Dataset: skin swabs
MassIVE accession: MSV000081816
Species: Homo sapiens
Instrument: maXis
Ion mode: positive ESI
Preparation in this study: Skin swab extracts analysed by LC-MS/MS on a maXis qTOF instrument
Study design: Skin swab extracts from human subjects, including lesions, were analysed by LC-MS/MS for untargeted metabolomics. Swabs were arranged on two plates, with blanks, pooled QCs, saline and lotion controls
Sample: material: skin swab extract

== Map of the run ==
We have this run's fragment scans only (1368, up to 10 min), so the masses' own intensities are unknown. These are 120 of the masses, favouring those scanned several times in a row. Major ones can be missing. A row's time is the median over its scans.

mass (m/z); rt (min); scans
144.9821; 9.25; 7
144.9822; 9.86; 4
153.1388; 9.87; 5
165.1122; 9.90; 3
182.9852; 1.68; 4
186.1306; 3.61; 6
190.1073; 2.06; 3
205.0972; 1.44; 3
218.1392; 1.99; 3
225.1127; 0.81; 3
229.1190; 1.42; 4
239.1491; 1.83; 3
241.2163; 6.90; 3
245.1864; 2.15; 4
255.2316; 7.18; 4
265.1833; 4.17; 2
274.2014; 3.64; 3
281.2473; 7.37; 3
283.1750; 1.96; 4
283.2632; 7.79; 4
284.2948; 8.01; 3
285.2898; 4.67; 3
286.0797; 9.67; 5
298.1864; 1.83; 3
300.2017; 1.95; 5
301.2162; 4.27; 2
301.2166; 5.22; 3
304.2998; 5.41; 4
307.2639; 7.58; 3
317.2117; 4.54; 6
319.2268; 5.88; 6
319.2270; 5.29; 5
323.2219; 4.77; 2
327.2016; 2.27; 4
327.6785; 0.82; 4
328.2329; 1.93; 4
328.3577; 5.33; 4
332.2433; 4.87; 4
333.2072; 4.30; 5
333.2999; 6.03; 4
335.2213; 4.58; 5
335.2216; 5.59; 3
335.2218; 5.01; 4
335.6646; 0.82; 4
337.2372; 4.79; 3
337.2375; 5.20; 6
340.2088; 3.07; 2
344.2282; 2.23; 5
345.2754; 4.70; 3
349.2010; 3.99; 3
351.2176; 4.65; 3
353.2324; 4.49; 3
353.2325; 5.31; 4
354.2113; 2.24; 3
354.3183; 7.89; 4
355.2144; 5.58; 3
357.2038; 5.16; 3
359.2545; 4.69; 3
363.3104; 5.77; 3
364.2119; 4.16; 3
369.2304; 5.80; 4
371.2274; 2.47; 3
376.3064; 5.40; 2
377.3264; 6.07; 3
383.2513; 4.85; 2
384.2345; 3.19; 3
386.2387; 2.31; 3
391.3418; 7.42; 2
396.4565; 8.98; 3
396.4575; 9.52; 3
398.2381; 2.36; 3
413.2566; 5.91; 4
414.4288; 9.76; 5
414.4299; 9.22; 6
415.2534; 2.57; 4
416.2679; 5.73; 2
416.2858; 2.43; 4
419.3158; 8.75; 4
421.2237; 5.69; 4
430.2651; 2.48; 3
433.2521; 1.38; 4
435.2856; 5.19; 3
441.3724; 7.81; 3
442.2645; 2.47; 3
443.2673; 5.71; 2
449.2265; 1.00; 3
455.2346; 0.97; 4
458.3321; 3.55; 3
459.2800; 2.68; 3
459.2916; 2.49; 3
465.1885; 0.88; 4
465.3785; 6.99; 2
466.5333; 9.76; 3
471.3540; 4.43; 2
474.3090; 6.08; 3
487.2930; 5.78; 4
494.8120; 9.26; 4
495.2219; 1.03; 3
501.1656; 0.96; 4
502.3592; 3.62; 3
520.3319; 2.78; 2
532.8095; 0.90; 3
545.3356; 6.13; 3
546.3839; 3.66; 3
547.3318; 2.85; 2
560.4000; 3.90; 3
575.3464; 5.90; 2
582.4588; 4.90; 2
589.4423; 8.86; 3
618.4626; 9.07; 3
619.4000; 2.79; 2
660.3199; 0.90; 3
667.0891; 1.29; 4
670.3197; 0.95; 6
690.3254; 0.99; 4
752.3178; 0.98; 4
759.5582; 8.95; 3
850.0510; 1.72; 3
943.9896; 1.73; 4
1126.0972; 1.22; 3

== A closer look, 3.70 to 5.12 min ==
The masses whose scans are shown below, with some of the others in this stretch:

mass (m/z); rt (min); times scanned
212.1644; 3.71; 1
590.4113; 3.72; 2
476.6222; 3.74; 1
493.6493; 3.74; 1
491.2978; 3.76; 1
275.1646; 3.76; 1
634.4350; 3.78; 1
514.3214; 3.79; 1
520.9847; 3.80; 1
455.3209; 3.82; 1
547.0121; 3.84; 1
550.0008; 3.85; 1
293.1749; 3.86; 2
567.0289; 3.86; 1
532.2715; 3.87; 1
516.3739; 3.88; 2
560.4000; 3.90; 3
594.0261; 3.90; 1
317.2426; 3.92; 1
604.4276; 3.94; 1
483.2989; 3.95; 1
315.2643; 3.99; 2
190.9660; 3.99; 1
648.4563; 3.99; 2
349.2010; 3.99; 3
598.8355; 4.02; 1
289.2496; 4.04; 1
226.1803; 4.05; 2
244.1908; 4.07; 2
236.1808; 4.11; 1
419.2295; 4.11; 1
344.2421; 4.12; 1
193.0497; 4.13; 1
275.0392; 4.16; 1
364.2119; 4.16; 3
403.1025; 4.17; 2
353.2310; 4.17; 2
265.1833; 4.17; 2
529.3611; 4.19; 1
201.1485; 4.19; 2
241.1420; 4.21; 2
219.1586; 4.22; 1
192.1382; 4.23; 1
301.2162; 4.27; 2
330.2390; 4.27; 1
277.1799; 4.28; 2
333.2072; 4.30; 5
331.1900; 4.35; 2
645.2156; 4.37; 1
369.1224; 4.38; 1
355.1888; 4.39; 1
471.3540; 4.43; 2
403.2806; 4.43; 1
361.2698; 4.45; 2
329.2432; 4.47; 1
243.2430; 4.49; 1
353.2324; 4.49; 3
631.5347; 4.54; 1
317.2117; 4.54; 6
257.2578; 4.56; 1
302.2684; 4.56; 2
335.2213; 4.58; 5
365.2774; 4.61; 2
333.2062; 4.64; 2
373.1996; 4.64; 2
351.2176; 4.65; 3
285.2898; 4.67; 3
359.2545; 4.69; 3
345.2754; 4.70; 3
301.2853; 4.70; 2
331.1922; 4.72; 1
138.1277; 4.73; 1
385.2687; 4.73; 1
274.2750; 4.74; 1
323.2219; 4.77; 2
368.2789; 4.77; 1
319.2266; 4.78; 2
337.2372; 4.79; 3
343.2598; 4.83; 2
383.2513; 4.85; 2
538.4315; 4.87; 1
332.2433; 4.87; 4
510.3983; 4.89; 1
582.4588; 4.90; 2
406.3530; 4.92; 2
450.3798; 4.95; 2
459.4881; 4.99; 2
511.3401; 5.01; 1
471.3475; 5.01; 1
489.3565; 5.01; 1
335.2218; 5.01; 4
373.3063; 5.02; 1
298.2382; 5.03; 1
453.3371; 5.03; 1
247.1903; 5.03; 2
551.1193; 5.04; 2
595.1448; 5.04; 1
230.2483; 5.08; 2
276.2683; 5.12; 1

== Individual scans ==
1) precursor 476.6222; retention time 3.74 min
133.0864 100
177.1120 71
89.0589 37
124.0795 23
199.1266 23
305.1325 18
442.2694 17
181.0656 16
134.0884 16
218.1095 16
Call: Low-mass fragments fit 89.0589 C4H9O2+. Often a marker: 89.0589 (polyethylene glycol unit); isomers are possible.

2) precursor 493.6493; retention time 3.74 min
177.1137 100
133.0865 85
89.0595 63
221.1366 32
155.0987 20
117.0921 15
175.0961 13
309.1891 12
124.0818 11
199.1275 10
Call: Low-mass fragments fit 89.0595 C4H9O2+. Often a marker: 89.0595 (polyethylene glycol unit); isomers are possible.

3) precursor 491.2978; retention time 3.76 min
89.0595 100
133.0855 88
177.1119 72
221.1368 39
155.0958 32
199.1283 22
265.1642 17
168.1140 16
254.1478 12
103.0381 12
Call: Low-mass fragments fit 103.0381 C4H7O3+, 89.0595 C4H9O2+. Often a marker: 89.0595 (polyethylene glycol unit); isomers are possible.

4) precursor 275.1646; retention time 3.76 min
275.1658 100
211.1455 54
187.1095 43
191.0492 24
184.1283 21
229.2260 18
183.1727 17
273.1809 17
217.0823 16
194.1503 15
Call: Tentative composition C17H23O3+. This scan alone may not settle the call.

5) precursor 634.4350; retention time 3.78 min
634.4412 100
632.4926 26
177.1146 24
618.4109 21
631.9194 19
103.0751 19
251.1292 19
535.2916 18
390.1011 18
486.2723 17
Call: Tentative composition C29H64NO13+. This spectrum alone may not be enough to confirm it.

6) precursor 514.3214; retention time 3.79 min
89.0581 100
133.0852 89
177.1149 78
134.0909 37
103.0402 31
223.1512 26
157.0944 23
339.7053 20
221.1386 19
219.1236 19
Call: Tentative composition C23H48NO11+.
Ranked candidates: 0.20 C#CCOCCOCCOCCOCCOCCOCCOCCOCCOCCOCCO as [M+NH4]+; 0.03 CC(C)(C)OC(=O)NCCOCCOCCOCCOCCOCCOCCOCCOCCO as [M+H]+; 0.77 none of these
Assigned peaks: m/z 223.1512 C10H23O5+; m/z 221.1386 C10H21O5+; m/z 219.1236 C10H19O5+; m/z 133.0852 C6H13O3+; m/z 103.0402 C4H7O3+; m/z 89.0581 C4H9O2+

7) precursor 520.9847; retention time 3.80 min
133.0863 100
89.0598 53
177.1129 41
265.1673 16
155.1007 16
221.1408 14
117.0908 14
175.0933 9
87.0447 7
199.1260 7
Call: Low-mass fragments fit 89.0598 C4H9O2+, 87.0447 C4H7O2+. Often a marker: 89.0598 (polyethylene glycol unit); isomers are possible.

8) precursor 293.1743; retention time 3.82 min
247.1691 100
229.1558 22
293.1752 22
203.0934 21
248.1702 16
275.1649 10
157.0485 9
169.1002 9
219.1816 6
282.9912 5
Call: Likely formula C17H24O4 ([M+H]+, ion C17H25O4+).
Assigned peaks: m/z 293.1752 C17H25O4+ (precursor); m/z 275.1649 C17H23O3+ loss of H2O; m/z 247.1691 C16H23O2+ loss of CH2O2; m/z 229.1558 C16H21O+ loss of CH2O2 + H2O; m/z 157.0485 C7H9O4+

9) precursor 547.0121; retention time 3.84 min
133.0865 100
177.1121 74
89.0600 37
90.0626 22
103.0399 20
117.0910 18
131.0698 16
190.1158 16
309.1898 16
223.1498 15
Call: Low-mass fragments fit 89.0600 C4H9O2+. Often a marker: 89.0600 (polyethylene glycol unit); isomers are possible.

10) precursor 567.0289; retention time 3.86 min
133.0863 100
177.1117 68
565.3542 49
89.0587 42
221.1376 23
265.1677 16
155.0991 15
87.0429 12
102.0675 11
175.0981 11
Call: Low-mass fragments fit 89.0587 C4H9O2+, 87.0429 C4H7O2+. Often a marker: 89.0587 (polyethylene glycol unit); isomers are possible.

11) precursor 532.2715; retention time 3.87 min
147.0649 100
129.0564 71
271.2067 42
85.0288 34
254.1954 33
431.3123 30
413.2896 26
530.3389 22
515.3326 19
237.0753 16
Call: Low-mass fragments fit 85.0288 C4H5O2+.

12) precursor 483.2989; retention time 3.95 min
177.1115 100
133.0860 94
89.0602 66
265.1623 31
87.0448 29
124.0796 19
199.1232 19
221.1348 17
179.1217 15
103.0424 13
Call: Low-mass fragments fit 89.0602 C4H9O2+, 87.0448 C4H7O2+. Often a marker: 89.0602 (polyethylene glycol unit); isomers are possible.

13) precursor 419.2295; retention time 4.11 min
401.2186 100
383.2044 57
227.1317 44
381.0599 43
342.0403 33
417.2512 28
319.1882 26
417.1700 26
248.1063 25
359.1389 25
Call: Formula only (level 4): C24H29F3N2O, [M+H]+.
Assigned peaks: m/z 401.2186 C24H28F3N2+ loss of H2O

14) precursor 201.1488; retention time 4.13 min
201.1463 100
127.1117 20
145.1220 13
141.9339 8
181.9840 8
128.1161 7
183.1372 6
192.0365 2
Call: Likely formula C11H20O3 ([M+H]+, ion C11H21O3+).
Assigned peaks: m/z 201.1463 C11H21O3+ (precursor); m/z 183.1372 C11H19O2+ loss of H2O; m/z 145.1220 C8H17O2+ loss of C3H4O; m/z 127.1117 C8H15O+ loss of C3H6O2

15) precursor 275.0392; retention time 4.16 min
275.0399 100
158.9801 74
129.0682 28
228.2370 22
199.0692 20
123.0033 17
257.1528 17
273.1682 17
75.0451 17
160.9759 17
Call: Tentative composition C16H13Cl2+. This scan alone may not settle the call. Much of the strong signal is not assigned to this ion.

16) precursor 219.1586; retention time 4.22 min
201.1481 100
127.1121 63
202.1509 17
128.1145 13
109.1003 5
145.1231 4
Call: Composition C11H23O4+; not identified further. Class: Glycerolipids.
Assigned peaks: m/z 201.1481 C11H21O3+ loss of H2O; m/z 127.1121 C8H15O+ loss of C3H8O3; m/z 109.1003 C8H13+

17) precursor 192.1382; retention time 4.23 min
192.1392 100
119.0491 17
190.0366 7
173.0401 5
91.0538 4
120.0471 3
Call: Composition C12H18NO+; not identified further.
Assigned peaks: m/z 192.1392 C12H18NO+ (precursor); m/z 119.0491 C8H7O+ loss of C4H11N; m/z 91.0538 C7H7+

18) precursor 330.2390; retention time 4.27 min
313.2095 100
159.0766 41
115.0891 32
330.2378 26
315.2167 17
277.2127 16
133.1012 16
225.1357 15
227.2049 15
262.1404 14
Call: Likely formula C16H31N3O4 ([M+H]+, ion C16H32N3O4+).
Ranked candidates for C16H31N3O4 [M+H]+: 0.11 5-(carbamoylamino)-2-(decanoylamino)pentanoic acid, CCCCCCCCCC(=O)NC(CCCNC(N)=O)C(=O)O (in silico); 0.89 none of these
Assigned peaks: m/z 330.2378 C16H32N3O4+ (precursor); m/z 313.2095 C16H29N2O4+ loss of NH3; m/z 277.2127 C13H29N2O4+ loss of C3H3N; m/z 159.0766 C6H11N2O3+; m/z 133.1012 C10H13+

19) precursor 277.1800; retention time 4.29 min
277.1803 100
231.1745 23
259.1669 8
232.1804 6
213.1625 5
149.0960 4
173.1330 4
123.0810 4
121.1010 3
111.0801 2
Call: Composition C17H25O3+; not identified further.
Assigned peaks: m/z 277.1803 C17H25O3+ (precursor); m/z 259.1669 C17H23O2+ loss of H2O; m/z 231.1745 C16H23O+ loss of CH2O2; m/z 213.1625 C16H21+ loss of CH2O2 + H2O; m/z 173.1330 C13H17+; m/z 149.0960 C10H13O+; m/z 123.0810 C8H11O+; m/z 121.1010 C9H13+; m/z 111.0801 C7H11O+

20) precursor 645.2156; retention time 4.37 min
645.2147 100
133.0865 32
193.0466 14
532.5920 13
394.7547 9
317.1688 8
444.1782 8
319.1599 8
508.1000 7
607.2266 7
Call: Tentative composition C30H38NaO14+.
Assigned peaks: m/z 645.2147 C30H38NaO14+ (precursor); m/z 317.1688 C17H26NaO4+; m/z 193.0466 C8H10NaO4+; m/z 133.0865 C6H13O3+

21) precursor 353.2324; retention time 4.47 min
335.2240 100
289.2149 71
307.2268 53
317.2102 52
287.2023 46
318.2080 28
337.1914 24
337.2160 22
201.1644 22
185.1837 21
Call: Composition C20H33O5+; not identified further.
Assigned peaks: m/z 335.2240 C20H31O4+ loss of H2O; m/z 317.2102 C20H29O3+ loss of 2 H2O; m/z 307.2268 C19H31O3+ loss of CH2O2; m/z 289.2149 C19H29O2+ loss of CH2O2 + H2O; m/z 287.2023 C19H27O2+; m/z 201.1644 C15H21+

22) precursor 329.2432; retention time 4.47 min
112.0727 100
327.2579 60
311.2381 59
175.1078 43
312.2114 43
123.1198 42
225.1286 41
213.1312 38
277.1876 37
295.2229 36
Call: No confident match or formula.

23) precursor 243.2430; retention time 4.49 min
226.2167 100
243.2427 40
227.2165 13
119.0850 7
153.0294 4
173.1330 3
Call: Likely formula C14H30N2O ([M+H]+, ion C14H31N2O+).
Ranked candidates for C14H30N2O [M+H]+: 0.42 N-(2-aminoethyl)dodecanamide, CCCCCCCCCCCC(=O)NCCN; 0.03 N-(3-aminopropyl)undecanamide, CCCCCCCCCCC(=O)NCCCN (in silico); 0.55 none of these
Assigned peaks: m/z 243.2427 C14H31N2O+ (precursor); m/z 226.2167 C14H28NO+ loss of NH3; m/z 119.0850 C9H11+

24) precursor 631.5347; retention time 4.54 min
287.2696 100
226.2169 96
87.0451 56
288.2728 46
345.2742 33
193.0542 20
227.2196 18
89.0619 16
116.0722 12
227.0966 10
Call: Low-mass fragments fit 116.0722 C5H10NO2+, 87.0451 C4H7O2+.

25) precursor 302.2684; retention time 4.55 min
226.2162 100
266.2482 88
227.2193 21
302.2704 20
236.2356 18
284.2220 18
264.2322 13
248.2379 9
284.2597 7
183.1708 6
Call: Likely formula C17H35NO3 ([M+H]+, ion C17H36NO3+).
Ranked candidates for C17H35NO3 [M+H]+: 0.07 2-(hydroxymethyl)-6-undecylpiperidine-3,4-diol, CCCCCCCCCCCC1CC(O)C(O)C(CO)N1; 0.06 2-dodecyl-5-(hydroxymethyl)pyrrolidine-3,4-diol, CCCCCCCCCCCCC1NC(CO)C(O)C1O; 0.87 none of these
Assigned peaks: m/z 302.2704 C17H36NO3+ (precursor); m/z 284.2597 C17H34NO2+ loss of H2O; m/z 266.2482 C17H32NO+ loss of 2 H2O; m/z 248.2379 C17H30N+ loss of 3 H2O; m/z 236.2356 C16H30N+; m/z 226.2162 C14H28NO+ loss of C3H8O2

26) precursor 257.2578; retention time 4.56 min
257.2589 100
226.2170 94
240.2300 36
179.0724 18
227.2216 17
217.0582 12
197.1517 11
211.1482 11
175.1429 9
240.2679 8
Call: Likely formula C15H32N2O ([M+H]+, ion C15H33N2O+). This scan alone may not settle the call.
Assigned peaks: m/z 257.2589 C15H33N2O+ (precursor); m/z 240.2300 C15H30NO+ loss of NH3; m/z 226.2170 C14H28NO+ loss of CH5N

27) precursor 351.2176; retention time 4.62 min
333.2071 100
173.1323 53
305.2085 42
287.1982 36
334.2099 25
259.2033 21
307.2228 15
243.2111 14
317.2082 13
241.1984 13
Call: Composition C20H31O5+; not identified further.
Assigned peaks: m/z 333.2071 C20H29O4+ loss of H2O; m/z 307.2228 C19H31O3+ loss of CO2; m/z 305.2085 C19H29O3+ loss of CH2O2; m/z 287.1982 C19H27O2+ loss of CH2O2 + H2O; m/z 259.2033 C18H27O+ loss of C2H4O4; m/z 243.2111 C18H27+; m/z 173.1323 C13H17+

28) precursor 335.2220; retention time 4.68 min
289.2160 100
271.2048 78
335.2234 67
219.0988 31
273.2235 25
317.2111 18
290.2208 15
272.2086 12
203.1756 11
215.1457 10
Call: Composition C20H31O4+; not identified further.
Assigned peaks: m/z 335.2234 C20H31O4+ (precursor); m/z 317.2111 C20H29O3+ loss of H2O; m/z 289.2160 C19H29O2+ loss of CH2O2; m/z 273.2235 C19H29O+ loss of CH2O3; m/z 271.2048 C19H27O+ loss of CH2O2 + H2O; m/z 219.0988 C13H15O3+

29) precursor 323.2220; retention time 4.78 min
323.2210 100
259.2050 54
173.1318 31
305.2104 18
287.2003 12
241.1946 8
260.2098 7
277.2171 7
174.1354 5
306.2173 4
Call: Tentative composition C19H31O4+.
Assigned peaks: m/z 323.2210 C19H31O4+ (precursor); m/z 305.2104 C19H29O3+ loss of H2O; m/z 287.2003 C19H27O2+ loss of 2 H2O; m/z 277.2171 C18H29O2+ loss of CH2O2; m/z 259.2050 C18H27O+ loss of CH2O2 + H2O; m/z 241.1946 C18H25+; m/z 173.1318 C13H17+

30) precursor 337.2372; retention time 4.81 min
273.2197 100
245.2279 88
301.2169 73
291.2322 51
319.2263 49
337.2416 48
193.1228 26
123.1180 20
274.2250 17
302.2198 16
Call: Likely formula C20H32O4 ([M+H]+, ion C20H33O4+).
Assigned peaks: m/z 319.2263 C20H31O3+ loss of H2O; m/z 301.2169 C20H29O2+ loss of 2 H2O; m/z 291.2322 C19H31O2+ loss of CH2O2; m/z 273.2197 C19H29O+ loss of CH2O2 + H2O; m/z 245.2279 C18H29+ loss of C2H4O4; m/z 193.1228 C12H17O2+; m/z 123.1180 C9H15+

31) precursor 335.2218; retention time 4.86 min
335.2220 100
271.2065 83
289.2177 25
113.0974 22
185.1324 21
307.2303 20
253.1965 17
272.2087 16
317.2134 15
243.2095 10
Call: Composition C20H31O4+; not identified further.
Assigned peaks: m/z 335.2220 C20H31O4+ (precursor); m/z 317.2134 C20H29O3+ loss of H2O; m/z 289.2177 C19H29O2+ loss of CH2O2; m/z 271.2065 C19H27O+ loss of CH2O2 + H2O; m/z 253.1965 C19H25+; m/z 243.2095 C18H27+ loss of C2H4O4; m/z 185.1324 C14H17+; m/z 113.0974 C7H13O+

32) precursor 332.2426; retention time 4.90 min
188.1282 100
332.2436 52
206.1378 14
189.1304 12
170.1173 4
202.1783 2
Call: Likely formula C17H33NO5 ([M+H]+, ion C17H34NO5+).
Ranked candidates for C17H33NO5 [M+H]+: 0.18 CCCCCCCC(=O)OCCCNC(=O)C(O)C(C)(C)CO (in silico); 0.82 none of these
Assigned peaks: m/z 332.2436 C17H34NO5+ (precursor); m/z 206.1378 C9H20NO4+; m/z 188.1282 C9H18NO3+

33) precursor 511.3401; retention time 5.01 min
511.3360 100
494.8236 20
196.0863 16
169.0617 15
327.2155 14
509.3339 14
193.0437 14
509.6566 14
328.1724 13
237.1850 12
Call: Tentative composition C30H48NaO5+. This ion alone may not settle the call.

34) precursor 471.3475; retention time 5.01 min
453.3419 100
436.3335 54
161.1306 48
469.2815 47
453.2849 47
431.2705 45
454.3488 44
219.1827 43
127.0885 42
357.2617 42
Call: Composition C30H47O4+; not identified further. Much of the strong signal is not assigned to this ion.

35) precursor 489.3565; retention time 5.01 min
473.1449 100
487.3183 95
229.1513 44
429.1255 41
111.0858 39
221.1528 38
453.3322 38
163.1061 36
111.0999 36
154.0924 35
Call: Tentative composition C30H49O5+. This scan alone may not settle the call. Much of the strong signal is not assigned to this ion.

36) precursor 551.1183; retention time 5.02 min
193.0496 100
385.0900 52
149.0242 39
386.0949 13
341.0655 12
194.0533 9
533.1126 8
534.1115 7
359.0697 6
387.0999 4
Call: Likely formula C28H22O12 ([M+H]+, ion C28H23O12+).
Ranked candidates for C28H22O12 [M+H]+: 0.43 O=C(O)c1ccc(C(=O)OCCOC(=O)c2ccc(C(=O)OCCOC(=O)c3ccc(C(=O)O)cc3)cc2)cc1; 0.57 none of these
Assigned peaks: m/z 533.1126 C28H21O11+ loss of H2O; m/z 341.0655 C18H13O7+; m/z 193.0496 C10H9O4+; m/z 149.0242 C8H5O3+

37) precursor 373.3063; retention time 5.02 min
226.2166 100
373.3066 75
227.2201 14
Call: Tentatively CCCCCCCCCCCC(=O)NCCN(CCO)CCC(=O)OC or a related isomer (C20H40N2O4, [M+H]+).
Ranked candidates for C20H40N2O4 [M+H]+: 0.36 CCCCCCCCCCCC(=O)NCCN(CCO)CCC(=O)OC; 0.04 CCCCCCCCCCCC(=O)NCCN(CCO)CCOC(C)=O (in silico); 0.04 CCCCCCCCCCCC(=O)NCCN(CCO)CCCC(=O)O; 0.56 none of these
Assigned peaks: m/z 373.3066 C20H41N2O4+ (precursor); m/z 226.2166 C14H28NO+

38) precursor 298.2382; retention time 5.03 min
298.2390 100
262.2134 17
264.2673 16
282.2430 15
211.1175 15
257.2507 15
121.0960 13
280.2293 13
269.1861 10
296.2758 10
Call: Tentative composition C17H32NO3+.

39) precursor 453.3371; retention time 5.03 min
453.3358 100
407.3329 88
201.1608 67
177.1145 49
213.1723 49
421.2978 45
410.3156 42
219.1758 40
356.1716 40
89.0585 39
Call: Composition C30H45O3+; not identified further. This scan alone may not settle the call. Much of the strong signal is not assigned to this ion.

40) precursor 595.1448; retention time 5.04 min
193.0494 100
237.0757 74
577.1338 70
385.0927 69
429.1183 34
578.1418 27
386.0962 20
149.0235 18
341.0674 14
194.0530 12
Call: Tentatively O=C(O)c1ccc(C(=O)OCCOC(=O)c2ccc(C(=O)OCCOC(=O)c3ccc(C(=O)OCCO)cc3)cc2)cc1 (C30H26O13, [M+H]+).
Ranked candidates for C30H26O13 [M+H]+: 0.60 O=C(O)c1ccc(C(=O)OCCOC(=O)c2ccc(C(=O)OCCOC(=O)c3ccc(C(=O)OCCO)cc3)cc2)cc1; 0.40 none of these
Assigned peaks: m/z 577.1338 C30H25O12+ loss of H2O; m/z 429.1183 C22H21O9+; m/z 237.0757 C12H13O5+; m/z 193.0494 C10H9O4+; m/z 149.0235 C8H5O3+

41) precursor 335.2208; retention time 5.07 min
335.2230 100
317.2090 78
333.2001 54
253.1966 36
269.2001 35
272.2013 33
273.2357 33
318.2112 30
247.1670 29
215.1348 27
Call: Likely formula C20H30O4 ([M+H]+, ion C20H31O4+). Much of the strong signal is not assigned to this ion.

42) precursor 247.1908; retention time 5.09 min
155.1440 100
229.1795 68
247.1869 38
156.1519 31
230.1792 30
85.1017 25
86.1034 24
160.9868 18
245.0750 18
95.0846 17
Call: Tentatively the lipid MG 10:0 (C13H26O4, [M+H]+).
Assigned peaks: m/z 229.1795 C13H25O3+ loss of H2O; m/z 155.1440 C10H19O+ loss of C3H8O3; m/z 95.0846 C7H11+; m/z 85.1017 C6H13+

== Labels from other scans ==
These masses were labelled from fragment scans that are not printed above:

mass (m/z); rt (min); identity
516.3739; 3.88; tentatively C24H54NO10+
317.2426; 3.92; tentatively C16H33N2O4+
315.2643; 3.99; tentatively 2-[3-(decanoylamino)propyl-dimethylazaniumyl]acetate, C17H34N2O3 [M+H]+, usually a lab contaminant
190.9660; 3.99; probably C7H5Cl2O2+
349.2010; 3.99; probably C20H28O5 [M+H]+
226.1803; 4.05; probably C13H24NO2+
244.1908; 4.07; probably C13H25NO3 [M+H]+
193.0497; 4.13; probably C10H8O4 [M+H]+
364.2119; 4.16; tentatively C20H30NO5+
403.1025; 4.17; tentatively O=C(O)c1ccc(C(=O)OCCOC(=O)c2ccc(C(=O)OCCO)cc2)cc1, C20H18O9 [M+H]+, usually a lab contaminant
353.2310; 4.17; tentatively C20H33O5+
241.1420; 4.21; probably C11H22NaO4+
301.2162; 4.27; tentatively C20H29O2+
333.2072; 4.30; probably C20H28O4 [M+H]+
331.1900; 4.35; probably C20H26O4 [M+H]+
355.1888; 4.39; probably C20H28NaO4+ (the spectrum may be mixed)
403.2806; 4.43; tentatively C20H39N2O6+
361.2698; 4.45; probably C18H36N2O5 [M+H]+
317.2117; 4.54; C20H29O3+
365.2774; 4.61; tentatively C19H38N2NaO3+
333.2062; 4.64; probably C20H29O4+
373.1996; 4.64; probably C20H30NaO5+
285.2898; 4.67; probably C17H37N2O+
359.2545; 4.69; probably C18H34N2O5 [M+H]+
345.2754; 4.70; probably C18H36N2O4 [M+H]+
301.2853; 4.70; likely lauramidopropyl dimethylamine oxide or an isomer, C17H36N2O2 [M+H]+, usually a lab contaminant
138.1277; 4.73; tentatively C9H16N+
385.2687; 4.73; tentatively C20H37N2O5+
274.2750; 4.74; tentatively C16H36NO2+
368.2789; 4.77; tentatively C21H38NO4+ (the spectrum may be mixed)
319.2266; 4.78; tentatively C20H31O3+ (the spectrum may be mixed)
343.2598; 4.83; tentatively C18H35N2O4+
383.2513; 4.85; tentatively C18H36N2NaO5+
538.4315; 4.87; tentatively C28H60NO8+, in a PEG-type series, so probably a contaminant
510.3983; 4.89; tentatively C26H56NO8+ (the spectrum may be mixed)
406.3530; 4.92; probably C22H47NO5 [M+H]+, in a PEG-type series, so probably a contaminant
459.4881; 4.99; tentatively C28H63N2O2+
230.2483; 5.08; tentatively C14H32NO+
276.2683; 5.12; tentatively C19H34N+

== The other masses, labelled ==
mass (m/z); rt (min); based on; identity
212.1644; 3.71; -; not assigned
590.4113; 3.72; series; likely an ethoxylated polymer, one of a series with steps of C2H4O
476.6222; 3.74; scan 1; not assigned
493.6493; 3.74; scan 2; not assigned
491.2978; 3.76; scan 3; not assigned
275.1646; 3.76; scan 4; tentatively C17H23O3+
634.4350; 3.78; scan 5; tentatively C29H64NO13+, in a PEG-type series, so probably a contaminant
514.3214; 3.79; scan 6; tentatively C23H48NO11+
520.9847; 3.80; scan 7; not assigned
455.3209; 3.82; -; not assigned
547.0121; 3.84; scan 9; not assigned
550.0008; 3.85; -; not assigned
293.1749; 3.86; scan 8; probably C17H24O4 [M+H]+
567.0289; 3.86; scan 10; not assigned
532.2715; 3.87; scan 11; not assigned
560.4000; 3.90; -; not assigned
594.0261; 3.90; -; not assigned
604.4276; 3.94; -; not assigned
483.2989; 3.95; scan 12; not assigned
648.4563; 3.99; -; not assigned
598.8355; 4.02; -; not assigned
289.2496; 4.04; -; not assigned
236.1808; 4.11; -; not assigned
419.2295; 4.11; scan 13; probably C24H29F3N2O [M+H]+
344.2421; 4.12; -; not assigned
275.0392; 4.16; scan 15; tentatively C16H13Cl2+ (the spectrum may be mixed)
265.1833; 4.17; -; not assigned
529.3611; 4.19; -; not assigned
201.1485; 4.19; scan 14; probably C11H20O3 [M+H]+
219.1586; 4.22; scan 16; C11H23O4+
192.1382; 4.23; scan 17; C12H18NO+
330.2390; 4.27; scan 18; probably C16H31N3O4 [M+H]+
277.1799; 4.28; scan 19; C17H25O3+
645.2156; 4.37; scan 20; tentatively C30H38NaO14+
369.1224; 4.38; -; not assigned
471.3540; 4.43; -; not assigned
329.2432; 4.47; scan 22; not assigned
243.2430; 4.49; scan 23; probably C14H30N2O [M+H]+
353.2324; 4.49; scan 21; C20H33O5+
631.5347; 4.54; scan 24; not assigned
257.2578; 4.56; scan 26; probably C15H32N2O [M+H]+
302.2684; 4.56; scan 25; probably C17H35NO3 [M+H]+
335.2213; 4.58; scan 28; C20H31O4+
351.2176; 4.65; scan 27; C20H31O5+
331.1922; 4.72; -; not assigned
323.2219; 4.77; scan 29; tentatively C19H31O4+
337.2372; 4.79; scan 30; probably C20H32O4 [M+H]+
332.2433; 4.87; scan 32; probably C17H33NO5 [M+H]+
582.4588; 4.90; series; likely an ethoxylated polymer, one of a series with steps of C2H4O
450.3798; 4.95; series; likely an ethoxylated polymer, one of a series with steps of C2H4O
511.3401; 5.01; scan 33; tentatively C30H48NaO5+
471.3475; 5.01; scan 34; probably C30H47O4+ (the spectrum may be mixed)
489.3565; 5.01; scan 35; tentatively C30H49O5+ (the spectrum may be mixed)
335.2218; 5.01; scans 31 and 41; probably C20H30O4 [M+H]+ (the spectrum may be mixed)
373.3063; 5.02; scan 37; tentatively CCCCCCCCCCCC(=O)NCCN(CCO)CCC(=O)OC or an isomer, C20H40N2O4 [M+H]+
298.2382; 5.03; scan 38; tentatively C17H32NO3+
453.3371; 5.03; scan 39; probably C30H45O3+ (the spectrum may be mixed)
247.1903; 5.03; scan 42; tentatively MG 10:0, C13H26O4 [M+H]+
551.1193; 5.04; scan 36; probably C28H22O12 [M+H]+
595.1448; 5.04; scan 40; tentatively O=C(O)c1ccc(C(=O)OCCOC(=O)c2ccc(C(=O)OCCOC(=O)c3ccc(C(=O)OCCO)cc3)cc2)cc1, C30H26O13 [M+H]+, usually a lab contaminant